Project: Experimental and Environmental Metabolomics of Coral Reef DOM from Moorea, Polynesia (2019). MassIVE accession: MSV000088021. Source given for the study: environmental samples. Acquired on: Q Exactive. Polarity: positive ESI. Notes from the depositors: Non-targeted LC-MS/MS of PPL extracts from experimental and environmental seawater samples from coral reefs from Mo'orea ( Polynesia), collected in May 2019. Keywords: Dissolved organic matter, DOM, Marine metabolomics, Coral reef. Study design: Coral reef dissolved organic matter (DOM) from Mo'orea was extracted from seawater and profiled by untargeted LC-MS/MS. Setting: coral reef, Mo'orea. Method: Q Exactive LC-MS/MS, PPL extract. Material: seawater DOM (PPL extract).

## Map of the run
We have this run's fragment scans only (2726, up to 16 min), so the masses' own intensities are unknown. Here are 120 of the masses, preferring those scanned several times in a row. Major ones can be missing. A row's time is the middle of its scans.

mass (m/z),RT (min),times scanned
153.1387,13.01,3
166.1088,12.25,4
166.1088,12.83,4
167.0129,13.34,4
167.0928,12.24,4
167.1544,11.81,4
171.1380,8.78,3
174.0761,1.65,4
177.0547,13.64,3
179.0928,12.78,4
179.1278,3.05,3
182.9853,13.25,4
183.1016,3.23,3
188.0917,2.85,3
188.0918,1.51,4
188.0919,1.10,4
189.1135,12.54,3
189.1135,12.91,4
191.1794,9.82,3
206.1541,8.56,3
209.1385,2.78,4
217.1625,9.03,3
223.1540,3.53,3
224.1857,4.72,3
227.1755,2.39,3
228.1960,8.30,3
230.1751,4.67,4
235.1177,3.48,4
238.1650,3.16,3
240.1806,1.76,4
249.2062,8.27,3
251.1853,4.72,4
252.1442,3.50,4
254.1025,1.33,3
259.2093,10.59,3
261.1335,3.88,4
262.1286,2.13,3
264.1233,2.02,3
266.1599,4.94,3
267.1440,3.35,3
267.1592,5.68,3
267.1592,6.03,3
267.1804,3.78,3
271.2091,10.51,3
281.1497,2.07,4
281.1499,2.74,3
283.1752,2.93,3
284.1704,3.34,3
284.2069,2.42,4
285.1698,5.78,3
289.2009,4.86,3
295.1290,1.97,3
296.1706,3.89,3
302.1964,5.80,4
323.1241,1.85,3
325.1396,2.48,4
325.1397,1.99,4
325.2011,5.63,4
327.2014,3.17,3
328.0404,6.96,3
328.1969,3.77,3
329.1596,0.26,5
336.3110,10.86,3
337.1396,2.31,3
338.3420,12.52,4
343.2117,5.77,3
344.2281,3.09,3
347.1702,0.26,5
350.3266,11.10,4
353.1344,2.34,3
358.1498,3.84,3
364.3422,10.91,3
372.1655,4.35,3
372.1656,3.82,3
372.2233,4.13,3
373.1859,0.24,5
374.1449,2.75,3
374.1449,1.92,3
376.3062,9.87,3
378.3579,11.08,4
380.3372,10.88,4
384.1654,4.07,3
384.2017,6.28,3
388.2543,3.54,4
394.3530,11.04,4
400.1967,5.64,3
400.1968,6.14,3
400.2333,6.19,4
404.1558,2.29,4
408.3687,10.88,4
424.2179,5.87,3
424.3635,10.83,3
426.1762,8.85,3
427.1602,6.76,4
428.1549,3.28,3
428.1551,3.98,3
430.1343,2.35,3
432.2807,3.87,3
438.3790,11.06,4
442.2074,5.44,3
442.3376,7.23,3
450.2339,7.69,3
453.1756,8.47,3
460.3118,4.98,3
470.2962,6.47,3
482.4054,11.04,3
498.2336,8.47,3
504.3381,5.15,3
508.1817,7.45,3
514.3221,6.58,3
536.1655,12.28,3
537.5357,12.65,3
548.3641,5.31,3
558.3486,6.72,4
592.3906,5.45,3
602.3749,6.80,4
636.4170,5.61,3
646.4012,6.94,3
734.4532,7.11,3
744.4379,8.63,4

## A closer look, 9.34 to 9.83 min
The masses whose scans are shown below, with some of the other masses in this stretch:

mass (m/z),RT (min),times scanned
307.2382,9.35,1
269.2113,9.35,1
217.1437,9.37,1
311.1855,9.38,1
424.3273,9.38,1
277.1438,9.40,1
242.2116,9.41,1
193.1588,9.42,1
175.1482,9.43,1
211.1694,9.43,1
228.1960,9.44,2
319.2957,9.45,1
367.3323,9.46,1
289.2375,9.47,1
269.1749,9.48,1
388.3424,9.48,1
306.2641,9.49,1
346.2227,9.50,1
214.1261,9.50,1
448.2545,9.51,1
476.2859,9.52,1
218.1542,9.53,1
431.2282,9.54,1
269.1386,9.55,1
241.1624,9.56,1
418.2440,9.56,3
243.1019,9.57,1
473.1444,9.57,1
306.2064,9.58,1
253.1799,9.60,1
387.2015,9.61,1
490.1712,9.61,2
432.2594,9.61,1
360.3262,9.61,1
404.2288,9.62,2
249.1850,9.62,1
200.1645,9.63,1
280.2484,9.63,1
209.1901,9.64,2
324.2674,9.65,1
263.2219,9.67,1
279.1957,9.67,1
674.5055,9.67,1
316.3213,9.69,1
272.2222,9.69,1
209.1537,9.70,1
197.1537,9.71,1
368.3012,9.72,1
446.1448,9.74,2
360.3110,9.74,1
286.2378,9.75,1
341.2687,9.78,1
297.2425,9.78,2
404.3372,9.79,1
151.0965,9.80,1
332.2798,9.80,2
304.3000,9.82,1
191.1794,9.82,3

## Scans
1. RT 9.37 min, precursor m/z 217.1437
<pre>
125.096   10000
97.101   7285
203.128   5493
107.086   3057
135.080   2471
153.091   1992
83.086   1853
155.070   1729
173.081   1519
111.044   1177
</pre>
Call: [M+H]+ of C11H20O4, probably Dimethyl azelate, COC(=O)CCCCCCCC(=O)OC. Estimated probability 0.71. Class: Fatty Acyls.
Peak assignments: 203.128 C10H19O4+ (CH2 lost); 173.081 C8H13O4+ (C3H8 lost); 155.070 C8H11O3+; 153.091 C9H13O2+; 135.080 C9H11O+; 125.096 C8H13O+ (C3H8O3 lost); 111.044 C6H7O2+; 107.086 C8H11+; 97.101 C7H13+ (C4H8O4 lost); 83.086 C6H11+ (C5H10O4 lost)
Structure candidates for C11H20O4 [M+H]+, most likely first: Dimethyl azelate, COC(=O)CCCCCCCC(=O)OC 71%; 10-Methoxy-10-oxodecanoic acid, COC(=O)CCCCCCCCC(=O)O 4%; none of these 25%

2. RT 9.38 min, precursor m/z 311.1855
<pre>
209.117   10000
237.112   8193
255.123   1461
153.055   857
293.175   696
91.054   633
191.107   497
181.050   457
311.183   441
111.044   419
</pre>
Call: Likely formula C17H26O5 ([M+H]+, ion C17H27O5+). Estimated probability 0.83.
Peak assignments: 311.183 C17H27O5+ precursor; 293.175 C17H25O4+ (H2O lost); 255.123 C13H19O5+ (C4H8 lost); 237.112 C13H17O4+ (C4H10O lost); 209.117 C12H17O3+ (C5H10O2 lost); 191.107 C12H15O2+ (C5H12O3 lost); 181.050 C9H9O4+ (C8H18O lost); 153.055 C8H9O3+ (C9H18O2 lost); 111.044 C6H7O2+; 91.054 C7H7+

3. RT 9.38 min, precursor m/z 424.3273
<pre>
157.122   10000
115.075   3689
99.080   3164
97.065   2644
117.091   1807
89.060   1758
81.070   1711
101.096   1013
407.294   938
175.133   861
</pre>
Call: [M+NH4]+ of C21H42O7; a weak lead is C=CCOCC(C)OCC(C)OCC(C)OCC(C)OCC(C)OCC(C)O or something close to it. Estimated probability 0.50. Class: Organooxygen compounds.
Peak assignments: 175.133 C9H19O3+; 157.122 C9H17O2+; 117.091 C6H13O2+; 115.075 C6H11O2+; 101.096 C6H13O+; 99.080 C6H11O+; 97.065 C6H9O+; 89.060 C4H9O2+; 81.070 C6H9+
Structure candidates for C21H42O7 [M+NH4]+, most likely first: C=CCOCC(C)OCC(C)OCC(C)OCC(C)OCC(C)OCC(C)O 41%; none of these 59%

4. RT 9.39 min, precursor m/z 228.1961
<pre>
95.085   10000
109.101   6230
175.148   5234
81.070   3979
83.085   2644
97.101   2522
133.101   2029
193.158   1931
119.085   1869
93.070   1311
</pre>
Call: The ion is C13H26NO2+. Estimated probability 1.00. Class: Fatty Acyls.
Peak assignments: 193.158 C13H21O+ (H2O + NH3 lost); 175.148 C13H19+ (2 H2O + NH3 lost); 133.101 C10H13+; 119.085 C9H11+; 109.101 C8H13+ (C5H13NO2 lost); 97.101 C7H13+ (C6H13NO2 lost); 95.085 C7H11+ (C6H15NO2 lost); 93.070 C7H9+; 83.085 C6H11+ (C7H15NO2 lost); 81.070 C6H9+ (C7H17NO2 lost)

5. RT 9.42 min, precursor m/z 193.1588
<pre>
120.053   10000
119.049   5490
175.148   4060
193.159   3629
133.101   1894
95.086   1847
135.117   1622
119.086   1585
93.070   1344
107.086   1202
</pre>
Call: The ion is C13H21O+. Possibly formed in the source. Estimated probability 1.00.
Peak assignments: 193.159 C13H21O+ precursor; 175.148 C13H19+ (H2O lost); 135.117 C10H15+ (C3H6O lost); 133.101 C10H13+ (C3H8O lost); 119.086 C9H11+ (C4H10O lost); 107.086 C8H11+ (C5H10O lost); 95.086 C7H11+ (C6H10O lost); 93.070 C7H9+ (C6H12O lost)

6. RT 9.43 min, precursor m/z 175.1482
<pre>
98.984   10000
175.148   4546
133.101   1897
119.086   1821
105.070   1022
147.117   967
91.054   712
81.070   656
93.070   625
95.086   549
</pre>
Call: The ion is C13H19+.

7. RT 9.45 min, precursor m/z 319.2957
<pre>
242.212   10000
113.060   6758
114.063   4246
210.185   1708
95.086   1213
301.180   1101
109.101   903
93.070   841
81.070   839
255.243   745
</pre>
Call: Tentative composition C17H39N2O3+. Another ion of the same compound would help confirm this. Estimated probability 0.89.
Peak assignments: 255.243 C15H31N2O+; 242.212 C14H28NO2+; 113.060 C6H9O2+; 109.101 C8H13+; 95.086 C7H11+; 93.070 C7H9+; 81.070 C6H9+

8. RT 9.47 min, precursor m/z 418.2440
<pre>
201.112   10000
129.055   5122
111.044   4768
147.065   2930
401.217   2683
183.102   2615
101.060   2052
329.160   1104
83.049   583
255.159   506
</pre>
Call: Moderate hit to (AA-BD)2 cylic, C1CCOC(=O)CCCCC(=O)OCCCCOC(=O)CCCCC(=O)OC1; C20H32O8 as [M+NH4]+. The formula is firmer than the structure.
Peak assignments: 401.217 C20H33O8+ (NH3 lost); 255.159 C14H23O4+ (C6H13NO4 lost); 201.112 C10H17O4+; 183.102 C10H15O3+; 147.065 C6H11O4+; 129.055 C6H9O3+; 111.044 C6H7O2+; 101.060 C5H9O2+; 83.049 C5H7O+

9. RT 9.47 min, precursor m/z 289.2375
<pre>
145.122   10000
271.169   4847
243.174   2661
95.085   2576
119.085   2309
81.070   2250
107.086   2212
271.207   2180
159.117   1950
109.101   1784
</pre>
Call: Tentative composition C16H33O4+. This scan alone may not settle the call. Estimated probability 0.79.
Peak assignments: 145.122 C8H17O2+ (C8H16O2 lost); 119.085 C9H11+; 109.101 C8H13+; 107.086 C8H11+; 95.085 C7H11+; 81.070 C6H9+

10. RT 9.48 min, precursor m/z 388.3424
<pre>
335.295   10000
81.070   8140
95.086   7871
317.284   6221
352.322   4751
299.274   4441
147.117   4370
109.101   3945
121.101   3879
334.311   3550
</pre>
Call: Likely formula C22H45NO4 ([M+H]+, ion C22H46NO4+). Estimated probability 0.74.
Peak assignments: 352.322 C22H42NO2+ (2 H2O lost); 335.295 C22H39O2+ (2 H2O + NH3 lost); 334.311 C22H40NO+ (3 H2O lost); 317.284 C22H37O+; 299.274 C22H35+; 147.117 C11H15+; 121.101 C9H13+; 109.101 C8H13+; 95.086 C7H11+; 81.070 C6H9+

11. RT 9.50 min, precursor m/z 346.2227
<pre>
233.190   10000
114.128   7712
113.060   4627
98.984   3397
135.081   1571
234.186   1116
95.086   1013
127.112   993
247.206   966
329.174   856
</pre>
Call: The ion is C17H32NO6+. This scan alone may not settle the call. Estimated probability 0.95.
Peak assignments: 234.186 C15H24NO+; 233.190 C16H25O+; 135.081 C9H11O+; 127.112 C8H15O+; 113.060 C6H9O2+; 95.086 C7H11+

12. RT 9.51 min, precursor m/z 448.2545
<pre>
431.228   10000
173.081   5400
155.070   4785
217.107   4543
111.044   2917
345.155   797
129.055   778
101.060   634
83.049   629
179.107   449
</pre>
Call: Likely formula C21H34O9 ([M+NH4]+, ion C21H38NO9+). Estimated probability 0.96.
Peak assignments: 431.228 C21H35O9+ (NH3 lost); 345.155 C16H25O8+ (C5H13NO lost); 217.107 C10H17O5+; 179.107 C11H15O2+; 173.081 C8H13O4+; 155.070 C8H11O3+; 129.055 C6H9O3+; 111.044 C6H7O2+; 101.060 C5H9O2+; 83.049 C5H7O+

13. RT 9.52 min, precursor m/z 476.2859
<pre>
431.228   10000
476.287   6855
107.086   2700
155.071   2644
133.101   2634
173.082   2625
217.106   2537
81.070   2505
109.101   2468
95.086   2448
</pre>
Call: Tentative composition C23H42NO9+. Estimated probability 0.82.
Peak assignments: 476.287 C23H42NO9+ precursor; 431.228 C21H35O9+ (C2H7N lost); 217.106 C10H17O5+; 173.082 C8H13O4+; 155.071 C8H11O3+; 133.101 C10H13+; 109.101 C8H13+; 107.086 C8H11+; 95.086 C7H11+; 81.070 C6H9+

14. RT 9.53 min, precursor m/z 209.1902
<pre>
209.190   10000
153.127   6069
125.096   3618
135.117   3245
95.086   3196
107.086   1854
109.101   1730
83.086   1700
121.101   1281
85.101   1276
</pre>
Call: The ion is C14H25O+. Estimated probability 1.00.
Peak assignments: 209.190 C14H25O+ precursor; 153.127 C10H17O+ (C4H8 lost); 135.117 C10H15+ (C4H10O lost); 125.096 C8H13O+ (C6H12 lost); 121.101 C9H13+ (C5H12O lost); 109.101 C8H13+ (C6H12O lost); 107.086 C8H11+ (C6H14O lost); 95.086 C7H11+ (C7H14O lost); 85.101 C6H13+ (C8H12O lost); 83.086 C6H11+ (C8H14O lost)

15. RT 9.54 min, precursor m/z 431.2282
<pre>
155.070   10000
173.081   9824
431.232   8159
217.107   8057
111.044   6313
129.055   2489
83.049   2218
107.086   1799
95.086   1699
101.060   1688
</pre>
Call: Appears at about the same time as scan 12, and together they fit one molecule, C21H34O9, as [M+NH4]+ there and [M+H]+ here. Without that clue: Ranked ion formulas (unconfirmed): C21H35O9+, score 0.85. Under C21H35O9+: peaks explained: 217.107 C10H17O5+, 173.081 C8H13O4+, 155.070 C8H11O3+, 129.055 C6H9O3+, 111.044 C6H7O2+, 107.086 C8H11+, 101.060 C5H9O2+, 95.086 C7H11+, 83.049 C5H7O+.

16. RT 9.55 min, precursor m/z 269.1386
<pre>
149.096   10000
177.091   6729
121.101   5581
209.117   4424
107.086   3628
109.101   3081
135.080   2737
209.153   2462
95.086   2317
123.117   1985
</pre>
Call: The ion is C14H21O5+. Estimated probability 1.00.
Peak assignments: 209.117 C12H17O3+ (C2H4O2 lost); 177.091 C11H13O2+ (C3H8O3 lost); 149.096 C10H13O+ (C4H8O4 lost); 135.080 C9H11O+ (C5H10O4 lost); 123.117 C9H15+ (C5H6O5 lost); 121.101 C9H13+ (C5H8O5 lost); 109.101 C8H13+ (C6H8O5 lost); 107.086 C8H11+ (C6H10O5 lost); 95.086 C7H11+ (C7H10O5 lost)

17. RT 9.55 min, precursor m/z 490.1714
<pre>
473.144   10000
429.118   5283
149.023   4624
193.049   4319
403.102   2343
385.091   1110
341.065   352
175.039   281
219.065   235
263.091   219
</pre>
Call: Likely formula C24H24O10 ([M+NH4]+, ion C24H28NO10+). Estimated probability 0.97. Class: Carboxylic acids and derivatives.
Peak assignments: 473.144 C24H25O10+ (NH3 lost); 429.118 C22H21O9+ (C2H7NO lost); 403.102 C20H19O9+ (C4H9NO lost); 385.091 C20H17O8+ (C4H11NO2 lost); 193.049 C10H9O4+; 149.023 C8H5O3+
Structure candidates for C24H24O10 [M+NH4]+, most likely first: O=C1OCCOCCOC(=O)c2ccc(cc2)C(=O)OCCOCCOC(=O)c2ccc1cc2 22%; O=C1OCCOCCOC(=O)c2cccc(c2)C(=O)OCCOCCOC(=O)c2cccc1c2 13%; O=C1OCCOCCOC(=O)c2ccccc2C(=O)OCCOCCOC(=O)c2ccccc21 5%; none of these 60%

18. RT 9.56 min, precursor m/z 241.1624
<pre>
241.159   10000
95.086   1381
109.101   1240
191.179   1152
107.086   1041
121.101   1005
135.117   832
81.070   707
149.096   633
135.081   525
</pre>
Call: Ranked ion formulas (unconfirmed): C14H25OS+, score 0.72. Under C14H25OS+: fragments: 191.179 C14H23+, 149.096 C10H13O+, 135.117 C10H15+, 135.081 C9H11O+, 121.101 C9H13+, 109.101 C8H13+, 107.086 C8H11+, 95.086 C7H11+, 81.070 C6H9+.

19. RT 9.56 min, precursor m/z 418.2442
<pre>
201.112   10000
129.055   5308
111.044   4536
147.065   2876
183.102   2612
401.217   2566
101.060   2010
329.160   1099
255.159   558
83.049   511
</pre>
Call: Formula C20H32O8, ion [M+NH4]+. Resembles (AA-BD)2 cylic (O=C1CCCCC(=O)OCCCCOC(=O)CCCCC(=O)OCCCCO1) but not peak for peak; possibly an isomer.
Peak assignments: 401.217 C20H33O8+ (NH3 lost); 255.159 C14H23O4+ (C6H13NO4 lost); 201.112 C10H17O4+; 183.102 C10H15O3+; 147.065 C6H11O4+; 129.055 C6H9O3+; 111.044 C6H7O2+; 101.060 C5H9O2+; 83.049 C5H7O+

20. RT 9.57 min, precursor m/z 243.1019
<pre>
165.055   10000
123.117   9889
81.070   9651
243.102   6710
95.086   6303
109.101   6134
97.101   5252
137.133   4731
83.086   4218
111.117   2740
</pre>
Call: Likely formula C15H14O3 ([M+H]+, ion C15H15O3+).

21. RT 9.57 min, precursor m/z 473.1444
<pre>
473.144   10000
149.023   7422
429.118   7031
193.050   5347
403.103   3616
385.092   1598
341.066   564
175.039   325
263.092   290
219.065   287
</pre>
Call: Comes out with scan 17, and the two masses fit one molecule, C24H24O10, as [M+NH4]+ there and [M+H]+ here. The ion is then C24H25O10+.
Peak assignments: 473.144 C24H25O10+ precursor; 429.118 C22H21O9+ (C2H4O lost); 403.103 C20H19O9+ (C4H6O lost); 385.092 C20H17O8+ (C4H8O2 lost); 341.066 C18H13O7+ (C6H12O3 lost); 193.050 C10H9O4+; 175.039 C10H7O3+; 149.023 C8H5O3+

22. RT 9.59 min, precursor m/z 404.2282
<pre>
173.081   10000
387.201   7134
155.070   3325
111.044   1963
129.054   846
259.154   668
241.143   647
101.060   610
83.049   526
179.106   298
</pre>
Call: Likely formula C19H30O8 ([M+NH4]+, ion C19H34NO8+). Estimated probability 0.98. Class: Carboxylic acids and derivatives.
Peak assignments: 387.201 C19H31O8+ (NH3 lost); 259.154 C13H23O5+ (C6H11NO3 lost); 241.143 C13H21O4+ (C6H13NO4 lost); 173.081 C8H13O4+; 155.070 C8H11O3+; 129.054 C6H9O3+; 111.044 C6H7O2+; 101.060 C5H9O2+; 83.049 C5H7O+
Structure candidates for C19H30O8 [M+NH4]+, most likely first: CC1(C)COC(=O)CCCCC(=O)OCCOC(=O)CCCCC(=O)OC1 43%; none of these 57%

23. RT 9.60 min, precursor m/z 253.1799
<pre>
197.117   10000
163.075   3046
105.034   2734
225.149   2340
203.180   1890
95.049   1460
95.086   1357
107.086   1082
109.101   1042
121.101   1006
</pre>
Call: Likely formula C15H24O3 ([M+H]+, ion C15H25O3+). Estimated probability 0.96.
Peak assignments: 225.149 C13H21O3+ (C2H4 lost); 197.117 C11H17O3+ (C4H8 lost); 121.101 C9H13+ (C6H12O3 lost); 109.101 C8H13+ (C7H12O3 lost); 107.086 C8H11+ (C7H14O3 lost); 105.034 C7H5O+; 95.086 C7H11+ (C8H14O3 lost); 95.049 C6H7O+ (C9H18O2 lost)

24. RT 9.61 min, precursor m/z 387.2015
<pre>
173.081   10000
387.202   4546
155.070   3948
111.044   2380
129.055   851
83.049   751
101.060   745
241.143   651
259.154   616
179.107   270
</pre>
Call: Appears at about the same time as scan 22, and together they fit one molecule, C19H30O8, as [M+NH4]+ there and [M+H]+ here. The ion is then C19H31O8+.
Peak assignments: 387.202 C19H31O8+ precursor; 259.154 C13H23O5+ (C6H8O3 lost); 241.143 C13H21O4+ (C6H10O4 lost); 173.081 C8H13O4+; 155.070 C8H11O3+; 129.055 C6H9O3+; 111.044 C6H7O2+; 101.060 C5H9O2+; 83.049 C5H7O+

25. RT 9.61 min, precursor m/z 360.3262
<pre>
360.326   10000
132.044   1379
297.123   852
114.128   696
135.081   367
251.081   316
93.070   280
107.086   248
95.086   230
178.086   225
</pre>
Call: Tentative composition C24H42NO+. Estimated probability 0.83.
Peak assignments: 360.326 C24H42NO+ precursor; 135.081 C9H11O+; 114.128 C7H16N+; 107.086 C8H11+; 95.086 C7H11+; 93.070 C7H9+

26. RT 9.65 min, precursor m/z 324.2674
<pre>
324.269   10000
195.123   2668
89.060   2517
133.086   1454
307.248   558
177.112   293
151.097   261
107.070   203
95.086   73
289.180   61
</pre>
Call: Fragments with one fitting formula: 107.070 C4H11O3+, 89.060 C4H9O2+. Possible markers: 89.060 (polyethylene glycol unit).

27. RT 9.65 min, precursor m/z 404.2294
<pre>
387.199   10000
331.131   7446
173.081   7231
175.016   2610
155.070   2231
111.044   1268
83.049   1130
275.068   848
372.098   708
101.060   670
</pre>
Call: Tentative composition C19H34NO8+. This scan alone may not settle the call.

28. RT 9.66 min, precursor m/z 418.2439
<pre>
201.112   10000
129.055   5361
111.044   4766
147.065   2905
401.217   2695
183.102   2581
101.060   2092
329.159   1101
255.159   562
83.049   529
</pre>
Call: [M+NH4]+ of C20H32O8. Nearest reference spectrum (AA-BD)2 cylic, O=C1CCCCC(=O)OCCCCOC(=O)CCCCC(=O)OCCCCO1; the fit is partial, so an isomer is as likely.
Peak assignments: 401.217 C20H33O8+ (NH3 lost); 255.159 C14H23O4+ (C6H13NO4 lost); 201.112 C10H17O4+; 183.102 C10H15O3+; 147.065 C6H11O4+; 129.055 C6H9O3+; 111.044 C6H7O2+; 101.060 C5H9O2+; 83.049 C5H7O+

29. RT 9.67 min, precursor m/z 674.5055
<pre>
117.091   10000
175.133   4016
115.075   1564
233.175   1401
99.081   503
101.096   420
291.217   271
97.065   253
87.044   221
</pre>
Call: [M+NH4]+ of C33H68O12, probably PPG (11), CC(O)COC(C)COC(C)COC(C)COC(C)COC(C)COC(C)COC(C)COC(C)COC(C)COC(C)CO. Estimated probability 0.71. Class: Organooxygen compounds.
Peak assignments: 233.175 C12H25O4+; 175.133 C9H19O3+; 117.091 C6H13O2+; 115.075 C6H11O2+; 101.096 C6H13O+; 99.081 C6H11O+
Structure candidates for C33H68O12 [M+NH4]+, most likely first: PPG (11), CC(O)COC(C)COC(C)COC(C)COC(C)COC(C)COC(C)COC(C)COC(C)COC(C)COC(C)CO 71%; none of these 29%

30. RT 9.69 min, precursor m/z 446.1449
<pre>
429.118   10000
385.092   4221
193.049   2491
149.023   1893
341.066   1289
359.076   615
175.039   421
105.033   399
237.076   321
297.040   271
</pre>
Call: Likely formula C22H20O9 ([M+NH4]+, ion C22H24NO9+). Estimated probability 0.97. Class: Carboxylic acids and derivatives.
Peak assignments: 429.118 C22H21O9+ (NH3 lost); 385.092 C20H17O8+ (C2H7NO lost); 359.076 C18H15O8+ (C4H9NO lost); 341.066 C18H13O7+ (C4H11NO2 lost); 193.049 C10H9O4+; 175.039 C10H7O3+; 149.023 C8H5O3+
Structure candidates for C22H20O9 [M+NH4]+, most likely first: O=C1OCCOCCOC(=O)c2ccc(cc2)C(=O)OCCOC(=O)c2ccc1cc2 26%; O=C1OCCOCCOC(=O)c2cccc(c2)C(=O)OCCOC(=O)c2cccc1c2 12%; O=C1OCCOCCOC(=O)c2ccccc2C(=O)OCCOC(=O)c2ccccc21 9%; none of these 53%

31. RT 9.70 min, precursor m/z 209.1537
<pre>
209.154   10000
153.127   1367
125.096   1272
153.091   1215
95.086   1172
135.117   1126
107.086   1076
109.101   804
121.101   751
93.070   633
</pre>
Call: The ion is C13H21O2+. Estimated probability 1.00.
Peak assignments: 209.154 C13H21O2+ precursor; 153.127 C10H17O+ (C3H4O lost); 153.091 C9H13O2+ (C4H8 lost); 135.117 C10H15+ (C3H6O2 lost); 125.096 C8H13O+ (C5H8O lost); 121.101 C9H13+ (C4H8O2 lost); 109.101 C8H13+ (C5H8O2 lost); 107.086 C8H11+ (C5H10O2 lost); 95.086 C7H11+ (C6H10O2 lost); 93.070 C7H9+ (C6H12O2 lost)

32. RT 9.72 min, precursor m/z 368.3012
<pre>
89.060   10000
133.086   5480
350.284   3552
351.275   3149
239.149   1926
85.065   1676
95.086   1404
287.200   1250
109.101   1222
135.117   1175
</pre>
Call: [M+NH4]+ of C18H38O6; a weak lead is 3,6,9,12,15-Pentaoxatricosan-1-ol, CCCCCCCCOCCOCCOCCOCCOCCO or something close to it. Estimated probability 0.50. Class: Organooxygen compounds.
Peak assignments: 351.275 C18H39O6+ (NH3 lost); 239.149 C10H23O6+ (C8H19N lost); 135.117 C10H15+; 133.086 C6H13O3+; 109.101 C8H13+; 95.086 C7H11+; 89.060 C4H9O2+; 85.065 C5H9O+
Structure candidates for C18H38O6 [M+NH4]+, most likely first: 3,6,9,12,15-Pentaoxatricosan-1-ol, CCCCCCCCOCCOCCOCCOCCOCCO 37%; CCC(C)CCCCOCCOCCOCCOCCOCCO 3%; none of these 60%

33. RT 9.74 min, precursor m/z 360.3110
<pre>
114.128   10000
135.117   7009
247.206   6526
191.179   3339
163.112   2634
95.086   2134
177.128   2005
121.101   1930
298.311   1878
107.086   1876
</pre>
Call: Tentative composition C20H42NO4+. This scan alone may not settle the call. Estimated probability 0.80.
Peak assignments: 298.311 C19H40NO+ (CH2O3 lost); 247.206 C17H27O+; 191.179 C14H23+; 177.128 C12H17O+; 163.112 C11H15O+; 135.117 C10H15+; 121.101 C9H13+; 107.086 C8H11+; 95.086 C7H11+

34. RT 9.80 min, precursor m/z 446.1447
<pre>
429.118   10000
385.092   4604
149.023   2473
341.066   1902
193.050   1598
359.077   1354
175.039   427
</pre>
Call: Likely formula C22H20O9 ([M+NH4]+, ion C22H24NO9+). Estimated probability 0.99. Class: Carboxylic acids and derivatives.
Peak assignments: 429.118 C22H21O9+ (NH3 lost); 385.092 C20H17O8+ (C2H7NO lost); 359.077 C18H15O8+ (C4H9NO lost); 341.066 C18H13O7+ (C4H11NO2 lost); 193.050 C10H9O4+; 175.039 C10H7O3+; 149.023 C8H5O3+
Structure candidates for C22H20O9 [M+NH4]+, most likely first: O=C1OCCOCCOC(=O)c2ccc(cc2)C(=O)OCCOC(=O)c2ccc1cc2 26%; O=C1OCCOCCOC(=O)c2cccc(c2)C(=O)OCCOC(=O)c2cccc1c2 12%; O=C1OCCOCCOC(=O)c2ccccc2C(=O)OCCOC(=O)c2ccccc21 9%; none of these 53%

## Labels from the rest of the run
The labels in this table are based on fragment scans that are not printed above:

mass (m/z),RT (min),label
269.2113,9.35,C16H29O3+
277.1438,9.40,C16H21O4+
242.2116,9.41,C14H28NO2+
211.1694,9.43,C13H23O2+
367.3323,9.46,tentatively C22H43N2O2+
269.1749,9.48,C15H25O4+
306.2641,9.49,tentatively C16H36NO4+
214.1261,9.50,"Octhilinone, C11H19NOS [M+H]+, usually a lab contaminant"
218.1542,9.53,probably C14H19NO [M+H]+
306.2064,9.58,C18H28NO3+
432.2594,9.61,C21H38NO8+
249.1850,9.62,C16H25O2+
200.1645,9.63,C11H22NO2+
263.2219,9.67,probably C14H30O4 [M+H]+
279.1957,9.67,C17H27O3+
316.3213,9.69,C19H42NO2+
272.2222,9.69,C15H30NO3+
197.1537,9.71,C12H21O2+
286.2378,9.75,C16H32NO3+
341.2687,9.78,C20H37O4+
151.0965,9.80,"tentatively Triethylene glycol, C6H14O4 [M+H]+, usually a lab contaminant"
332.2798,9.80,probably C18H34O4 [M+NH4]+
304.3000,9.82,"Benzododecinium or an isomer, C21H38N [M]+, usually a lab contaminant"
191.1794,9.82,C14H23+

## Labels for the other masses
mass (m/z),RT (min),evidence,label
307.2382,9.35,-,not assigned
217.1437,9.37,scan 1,"likely Dimethyl azelate, C11H20O4 [M+H]+"
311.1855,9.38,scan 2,probably C17H26O5 [M+H]+
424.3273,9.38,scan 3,"tentatively C=CCOCC(C)OCC(C)OCC(C)OCC(C)OCC(C)OCC(C)O or an isomer, C21H42O7 [M+NH4]+, usually a lab contaminant"
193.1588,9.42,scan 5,C13H21O+
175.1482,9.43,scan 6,probably C13H19+
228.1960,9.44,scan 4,C13H26NO2+
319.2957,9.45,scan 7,tentatively C17H39N2O3+
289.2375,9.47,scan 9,tentatively C16H33O4+
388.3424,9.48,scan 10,probably C22H45NO4 [M+H]+
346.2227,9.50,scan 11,probably C17H32NO6+
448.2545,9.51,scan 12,probably C21H34O9 [M+NH4]+
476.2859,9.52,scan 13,tentatively C23H42NO9+
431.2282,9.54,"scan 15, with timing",probably [M+H]+ of the molecule that gives 448.2545 (C21H34O9)
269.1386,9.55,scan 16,C14H21O5+
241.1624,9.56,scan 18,not assigned
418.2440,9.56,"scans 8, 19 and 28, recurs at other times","tentatively (AA-BD)2 cylic or an isomer, C20H32O8 [M+NH4]+, usually a lab contaminant (perhaps background, or a peak's tail)"
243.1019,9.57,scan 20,probably C15H14O3 [M+H]+
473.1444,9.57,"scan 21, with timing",probably [M+H]+ of the molecule that gives 490.1712 (C24H24O10)
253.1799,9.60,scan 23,probably C15H24O3 [M+H]+
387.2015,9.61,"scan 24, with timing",probably [M+H]+ of the molecule that gives 404.2288 (C19H30O8)
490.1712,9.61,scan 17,probably C24H24O10 [M+NH4]+
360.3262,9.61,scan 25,tentatively C24H42NO+
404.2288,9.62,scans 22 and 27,probably C19H30O8 [M+NH4]+
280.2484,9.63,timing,probably [M+NH4]+ of the molecule that gives 263.2219 (C14H30O4)
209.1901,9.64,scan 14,C14H25O+
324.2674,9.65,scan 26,not assigned
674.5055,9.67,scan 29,"likely PPG (11), C33H68O12 [M+NH4]+, usually a lab contaminant"
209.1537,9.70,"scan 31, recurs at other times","C13H21O2+ (perhaps background, or a peak's tail)"
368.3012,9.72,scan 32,"tentatively 3,6,9,12,15-Pentaoxatricosan-1-ol or an isomer, C18H38O6 [M+NH4]+, usually a lab contaminant"
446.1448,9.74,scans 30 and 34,probably C22H20O9 [M+NH4]+
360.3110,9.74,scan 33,tentatively C20H42NO4+
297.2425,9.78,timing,probably [M+H-H2O]+ of the molecule that gives 332.2798 (C18H34O4)
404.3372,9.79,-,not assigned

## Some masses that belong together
- At 9.51 min, 2 masses probably come from one molecule, C21H34O9: 448.2545 [M+NH4]+ and 431.2282 [M+H]+.
- At 9.61 min, 2 masses probably come from one molecule, C24H24O10: 490.1712 [M+NH4]+ and 473.1444 [M+H]+.
- At 9.62 min, 2 masses probably come from one molecule, C19H30O8: 404.2288 [M+NH4]+ and 387.2015 [M+H]+.
- At 9.67 min, 2 masses probably come from one molecule, C14H30O4: 263.2219 [M+H]+ and 280.2484 [M+NH4]+.
- At 9.80 min, 2 masses probably come from one molecule, C18H34O4: 332.2798 [M+NH4]+ and 297.2425 [M+H-H2O]+.